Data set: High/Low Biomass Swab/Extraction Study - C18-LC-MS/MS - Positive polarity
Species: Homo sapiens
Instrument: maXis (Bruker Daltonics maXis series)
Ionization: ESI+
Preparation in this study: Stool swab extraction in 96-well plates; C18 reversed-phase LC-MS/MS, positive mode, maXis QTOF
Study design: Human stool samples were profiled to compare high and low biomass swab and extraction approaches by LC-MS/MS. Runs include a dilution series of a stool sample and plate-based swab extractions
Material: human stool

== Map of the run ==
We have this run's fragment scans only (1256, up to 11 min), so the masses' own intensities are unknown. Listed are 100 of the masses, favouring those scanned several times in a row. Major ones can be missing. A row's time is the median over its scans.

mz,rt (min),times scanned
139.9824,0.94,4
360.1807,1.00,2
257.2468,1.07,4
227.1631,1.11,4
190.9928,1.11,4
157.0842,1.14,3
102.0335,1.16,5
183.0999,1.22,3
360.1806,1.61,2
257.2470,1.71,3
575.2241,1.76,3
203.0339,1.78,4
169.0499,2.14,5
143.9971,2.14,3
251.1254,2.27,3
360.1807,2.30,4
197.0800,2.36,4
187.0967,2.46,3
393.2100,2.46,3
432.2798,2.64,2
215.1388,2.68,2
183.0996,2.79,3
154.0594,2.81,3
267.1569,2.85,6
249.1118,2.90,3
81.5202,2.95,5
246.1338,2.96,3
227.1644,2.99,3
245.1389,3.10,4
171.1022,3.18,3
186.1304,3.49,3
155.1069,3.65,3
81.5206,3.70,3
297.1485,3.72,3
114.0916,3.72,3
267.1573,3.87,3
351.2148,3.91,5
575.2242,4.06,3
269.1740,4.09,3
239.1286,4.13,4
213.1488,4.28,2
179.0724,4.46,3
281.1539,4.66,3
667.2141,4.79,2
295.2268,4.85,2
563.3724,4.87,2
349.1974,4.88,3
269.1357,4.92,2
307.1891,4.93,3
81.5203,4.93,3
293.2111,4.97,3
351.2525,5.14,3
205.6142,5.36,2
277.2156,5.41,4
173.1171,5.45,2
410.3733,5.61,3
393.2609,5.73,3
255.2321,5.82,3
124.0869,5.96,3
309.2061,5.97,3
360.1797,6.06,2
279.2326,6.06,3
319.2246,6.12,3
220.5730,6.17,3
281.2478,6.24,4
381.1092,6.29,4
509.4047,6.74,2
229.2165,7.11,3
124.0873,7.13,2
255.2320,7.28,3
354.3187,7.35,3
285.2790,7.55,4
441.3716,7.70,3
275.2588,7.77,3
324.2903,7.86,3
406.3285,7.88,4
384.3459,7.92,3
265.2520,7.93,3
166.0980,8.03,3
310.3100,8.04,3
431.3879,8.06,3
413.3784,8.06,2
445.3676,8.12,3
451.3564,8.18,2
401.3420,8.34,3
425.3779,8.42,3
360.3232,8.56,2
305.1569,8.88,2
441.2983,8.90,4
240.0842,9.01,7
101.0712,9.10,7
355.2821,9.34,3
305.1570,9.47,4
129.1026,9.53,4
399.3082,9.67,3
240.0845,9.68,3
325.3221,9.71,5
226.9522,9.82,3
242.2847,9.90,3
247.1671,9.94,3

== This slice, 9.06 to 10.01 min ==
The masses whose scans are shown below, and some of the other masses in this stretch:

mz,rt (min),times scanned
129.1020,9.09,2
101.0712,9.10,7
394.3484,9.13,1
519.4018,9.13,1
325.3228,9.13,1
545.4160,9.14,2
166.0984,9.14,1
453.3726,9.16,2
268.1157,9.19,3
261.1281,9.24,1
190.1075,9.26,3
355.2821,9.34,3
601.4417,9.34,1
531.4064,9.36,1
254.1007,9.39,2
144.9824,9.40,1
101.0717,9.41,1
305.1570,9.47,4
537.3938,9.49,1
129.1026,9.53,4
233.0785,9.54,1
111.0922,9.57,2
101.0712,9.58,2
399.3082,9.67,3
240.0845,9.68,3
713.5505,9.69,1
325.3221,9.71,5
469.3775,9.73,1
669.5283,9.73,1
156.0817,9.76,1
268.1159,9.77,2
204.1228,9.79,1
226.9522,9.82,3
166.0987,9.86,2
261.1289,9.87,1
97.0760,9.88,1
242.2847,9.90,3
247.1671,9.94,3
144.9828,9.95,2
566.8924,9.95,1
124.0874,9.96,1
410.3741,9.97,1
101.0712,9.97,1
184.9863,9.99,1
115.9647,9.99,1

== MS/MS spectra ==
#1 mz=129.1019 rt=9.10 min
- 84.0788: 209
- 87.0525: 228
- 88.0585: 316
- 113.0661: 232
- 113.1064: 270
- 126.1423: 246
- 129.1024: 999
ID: Ion formula probably C6H13N2O+.

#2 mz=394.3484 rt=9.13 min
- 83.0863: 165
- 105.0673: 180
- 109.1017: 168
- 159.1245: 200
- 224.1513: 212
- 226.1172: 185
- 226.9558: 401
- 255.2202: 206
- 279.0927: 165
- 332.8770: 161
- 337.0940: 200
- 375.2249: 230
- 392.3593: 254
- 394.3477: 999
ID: Small ions: 109.1017 C8H13+, 83.0863 C6H11+.

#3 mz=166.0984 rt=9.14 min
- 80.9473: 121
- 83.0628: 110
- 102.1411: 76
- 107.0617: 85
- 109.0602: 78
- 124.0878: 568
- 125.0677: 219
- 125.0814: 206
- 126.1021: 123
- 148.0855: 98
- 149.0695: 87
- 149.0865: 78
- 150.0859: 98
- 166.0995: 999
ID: Precursor loses C2H2O to 124.0878.

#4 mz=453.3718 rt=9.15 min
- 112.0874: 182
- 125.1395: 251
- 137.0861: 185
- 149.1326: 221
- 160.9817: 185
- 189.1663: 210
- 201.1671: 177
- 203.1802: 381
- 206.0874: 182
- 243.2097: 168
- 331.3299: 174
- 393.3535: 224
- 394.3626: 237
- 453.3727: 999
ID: Assigned ions: 393.3535 C29H45+, 243.2097 C18H27+, 203.1802 C15H23+, 149.1326 C11H17+. Ion formula probably C31H49O2+. Some main peaks are unassigned, so the spectrum may be mixed.

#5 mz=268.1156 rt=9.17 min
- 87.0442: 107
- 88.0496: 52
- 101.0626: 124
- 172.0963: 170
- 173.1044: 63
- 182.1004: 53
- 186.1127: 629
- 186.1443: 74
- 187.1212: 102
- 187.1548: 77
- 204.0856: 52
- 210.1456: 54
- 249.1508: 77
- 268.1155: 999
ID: C11H19NNaO5+; most likely C11H19NO5 as [M+Na]+. No structure assigned. Likely class: Carboxylic acids and derivatives. This scan alone may not settle the call.
Structure candidates for C11H19NO5 [M+Na]+, most likely first: CCC(=O)OCCN(CCOC(C)=O)C(C)=O (in silico), p=0.09; 2-[formyl(2-propanoyloxyethyl)amino]ethyl propanoate, CCC(=O)OCCN(C=O)CCOC(=O)CC, p=0.08; not listed, p=0.83

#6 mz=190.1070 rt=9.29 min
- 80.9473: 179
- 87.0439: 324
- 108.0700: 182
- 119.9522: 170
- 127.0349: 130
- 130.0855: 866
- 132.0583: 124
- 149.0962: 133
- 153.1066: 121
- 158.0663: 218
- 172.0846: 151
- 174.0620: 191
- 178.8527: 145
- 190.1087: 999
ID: Precursor loses C2H4O2 to 130.0855. Ion formula probably C8H16NO4+. This scan alone may not settle the call.

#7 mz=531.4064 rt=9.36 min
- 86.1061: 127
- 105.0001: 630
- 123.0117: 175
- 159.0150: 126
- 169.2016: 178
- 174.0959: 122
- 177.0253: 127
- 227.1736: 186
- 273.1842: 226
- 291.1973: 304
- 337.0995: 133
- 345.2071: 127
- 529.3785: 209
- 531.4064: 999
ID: [M+H]+ of C30H58O5S; a weak lead is CCCCCCCCCCCCOC(=O)CCSCCC(=O)OCCCCCCC(O)CCCCC or something close to it.

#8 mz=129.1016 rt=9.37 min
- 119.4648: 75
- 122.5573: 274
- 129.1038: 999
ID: Ion formula probably C6H13N2O+. This scan alone may not settle the call.

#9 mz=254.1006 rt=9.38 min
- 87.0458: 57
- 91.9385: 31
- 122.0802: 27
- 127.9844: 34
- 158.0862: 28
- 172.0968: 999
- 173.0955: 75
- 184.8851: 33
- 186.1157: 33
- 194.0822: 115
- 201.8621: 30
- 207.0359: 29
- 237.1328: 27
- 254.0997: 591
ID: Tentatively 2-[acetyl(2-acetyloxyethyl)amino]ethyl acetate, CC(=O)OCCN(CCOC(C)=O)C(C)=O (C10H17NO5, [M+Na]+). Likely class: Carboxylic acids and derivatives. This scan alone may not settle the call.
Structure candidates for C10H17NO5 [M+Na]+, most likely first: 2-[acetyl(2-acetyloxyethyl)amino]ethyl acetate, CC(=O)OCCN(CCOC(C)=O)C(C)=O, p=0.54; not listed, p=0.46

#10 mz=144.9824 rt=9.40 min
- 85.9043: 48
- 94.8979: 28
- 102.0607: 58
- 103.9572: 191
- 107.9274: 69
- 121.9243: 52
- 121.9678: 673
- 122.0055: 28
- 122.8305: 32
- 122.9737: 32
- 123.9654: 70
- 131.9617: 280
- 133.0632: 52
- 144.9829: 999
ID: Likely inorganic or metal-containing ion.

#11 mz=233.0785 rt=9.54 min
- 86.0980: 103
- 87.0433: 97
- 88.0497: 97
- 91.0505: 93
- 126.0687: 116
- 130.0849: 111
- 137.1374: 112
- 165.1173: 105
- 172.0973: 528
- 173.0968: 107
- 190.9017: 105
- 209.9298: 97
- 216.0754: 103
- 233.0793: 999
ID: Small ions: 87.0433 C4H7O2+.

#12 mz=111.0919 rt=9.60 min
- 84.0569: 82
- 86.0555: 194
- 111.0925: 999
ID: The ion is C6H11N2+. This scan alone may not settle the call.

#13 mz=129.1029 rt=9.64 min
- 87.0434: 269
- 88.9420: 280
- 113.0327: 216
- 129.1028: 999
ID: Ion formula probably C6H13N2O+. This scan alone may not settle the call.

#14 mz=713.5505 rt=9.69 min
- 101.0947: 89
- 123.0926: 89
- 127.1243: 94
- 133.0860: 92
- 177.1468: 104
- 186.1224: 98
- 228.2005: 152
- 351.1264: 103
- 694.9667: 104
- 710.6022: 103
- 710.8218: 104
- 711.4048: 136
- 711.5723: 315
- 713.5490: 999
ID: Small ions: 127.1243 C7H15N2+, 123.0926 C7H11N2+.

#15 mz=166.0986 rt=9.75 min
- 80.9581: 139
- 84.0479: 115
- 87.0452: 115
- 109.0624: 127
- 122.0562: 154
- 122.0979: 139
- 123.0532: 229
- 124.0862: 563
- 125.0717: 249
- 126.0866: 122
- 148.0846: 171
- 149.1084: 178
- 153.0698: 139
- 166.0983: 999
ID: Ion formula probably C8H12N3O+. This scan alone may not settle the call.

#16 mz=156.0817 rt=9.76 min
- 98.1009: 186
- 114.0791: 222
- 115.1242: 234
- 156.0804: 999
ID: Ion formula probably C11H10N+. This scan alone may not settle the call.

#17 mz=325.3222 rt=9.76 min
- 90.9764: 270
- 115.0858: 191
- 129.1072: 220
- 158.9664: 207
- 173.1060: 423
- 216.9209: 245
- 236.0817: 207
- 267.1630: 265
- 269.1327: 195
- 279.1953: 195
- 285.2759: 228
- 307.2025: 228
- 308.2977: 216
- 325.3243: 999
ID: Assigned product ions: 308.2977 C20H38NO+, 115.0858 C5H11N2O+. Ion formula probably C20H41N2O+.

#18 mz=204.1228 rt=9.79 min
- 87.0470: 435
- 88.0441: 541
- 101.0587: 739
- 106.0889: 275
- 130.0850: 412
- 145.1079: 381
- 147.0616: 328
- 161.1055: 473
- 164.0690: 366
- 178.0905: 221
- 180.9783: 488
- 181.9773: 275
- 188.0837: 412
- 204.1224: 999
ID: Ion formula probably C9H18NO4+. This scan alone may not settle the call.

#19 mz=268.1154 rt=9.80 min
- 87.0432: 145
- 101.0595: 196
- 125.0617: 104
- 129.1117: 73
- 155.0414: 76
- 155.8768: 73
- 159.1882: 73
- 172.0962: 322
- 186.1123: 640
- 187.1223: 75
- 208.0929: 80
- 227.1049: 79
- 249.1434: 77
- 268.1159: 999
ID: Precursor loses C2H4O2 to 208.0929. C11H19NNaO5+; most likely C11H19NO5 as [M+Na]+. No structure assigned. Likely class: Carboxylic acids and derivatives. This scan alone may not settle the call.
Structure candidates for C11H19NO5 [M+Na]+, most likely first: CCC(=O)OCCN(CCOC(C)=O)C(C)=O (in silico), p=0.09; 2-[formyl(2-propanoyloxyethyl)amino]ethyl propanoate, CCC(=O)OCCN(C=O)CCOC(=O)CC, p=0.08; not listed, p=0.83

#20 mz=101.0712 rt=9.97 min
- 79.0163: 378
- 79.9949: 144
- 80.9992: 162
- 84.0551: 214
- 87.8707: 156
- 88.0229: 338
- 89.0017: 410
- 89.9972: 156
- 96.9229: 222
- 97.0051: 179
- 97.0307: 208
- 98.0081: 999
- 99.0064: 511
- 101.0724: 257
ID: Ion formula probably C4H9N2O+. The call may need more than this one scan. Some main peaks are unassigned, so the spectrum may be mixed.

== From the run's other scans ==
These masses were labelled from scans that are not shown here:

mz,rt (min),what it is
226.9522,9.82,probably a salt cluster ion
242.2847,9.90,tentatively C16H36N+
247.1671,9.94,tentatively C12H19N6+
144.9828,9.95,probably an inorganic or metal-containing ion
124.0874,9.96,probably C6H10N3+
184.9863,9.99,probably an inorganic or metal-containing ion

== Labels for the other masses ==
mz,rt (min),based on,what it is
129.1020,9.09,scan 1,tentatively C6H13N2O+
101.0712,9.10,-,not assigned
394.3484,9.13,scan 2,not assigned
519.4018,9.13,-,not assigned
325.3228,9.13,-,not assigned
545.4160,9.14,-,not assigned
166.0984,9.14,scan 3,not assigned
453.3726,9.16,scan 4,tentatively C31H49O2+ (the spectrum may be mixed)
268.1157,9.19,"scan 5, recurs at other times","probably C11H19NO5 [M+Na]+ (perhaps background, or a peak's tail)"
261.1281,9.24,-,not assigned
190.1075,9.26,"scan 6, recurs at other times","tentatively C8H16NO4+ (perhaps background, or a peak's tail)"
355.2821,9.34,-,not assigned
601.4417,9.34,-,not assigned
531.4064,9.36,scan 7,"tentatively CCCCCCCCCCCCOC(=O)CCSCCC(=O)OCCCCCCC(O)CCCCC or an isomer, C30H58O5S [M+H]+, usually a lab contaminant"
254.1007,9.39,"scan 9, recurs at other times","tentatively 2-[acetyl(2-acetyloxyethyl)amino]ethyl acetate, C10H17NO5 [M+Na]+, usually a lab contaminant (perhaps background, or a peak's tail)"
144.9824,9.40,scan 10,probably an inorganic or metal-containing ion
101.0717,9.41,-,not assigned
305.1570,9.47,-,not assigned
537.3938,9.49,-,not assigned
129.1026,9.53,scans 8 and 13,tentatively C6H13N2O+
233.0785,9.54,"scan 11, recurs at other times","not assigned (perhaps background, or a peak's tail)"
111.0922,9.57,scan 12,probably C6H11N2+
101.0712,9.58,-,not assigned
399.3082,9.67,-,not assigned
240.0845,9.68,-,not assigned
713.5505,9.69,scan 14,not assigned
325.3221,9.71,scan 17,tentatively C20H41N2O+
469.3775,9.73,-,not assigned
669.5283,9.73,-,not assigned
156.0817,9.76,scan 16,tentatively C11H10N+
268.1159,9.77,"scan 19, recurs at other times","probably C11H19NO5 [M+Na]+ (perhaps background, or a peak's tail)"
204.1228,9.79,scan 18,tentatively C9H18NO4+
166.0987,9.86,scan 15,tentatively C8H12N3O+
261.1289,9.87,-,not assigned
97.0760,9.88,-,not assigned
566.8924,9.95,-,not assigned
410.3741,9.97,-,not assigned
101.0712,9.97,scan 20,tentatively C4H9N2O+ (the spectrum may be mixed)
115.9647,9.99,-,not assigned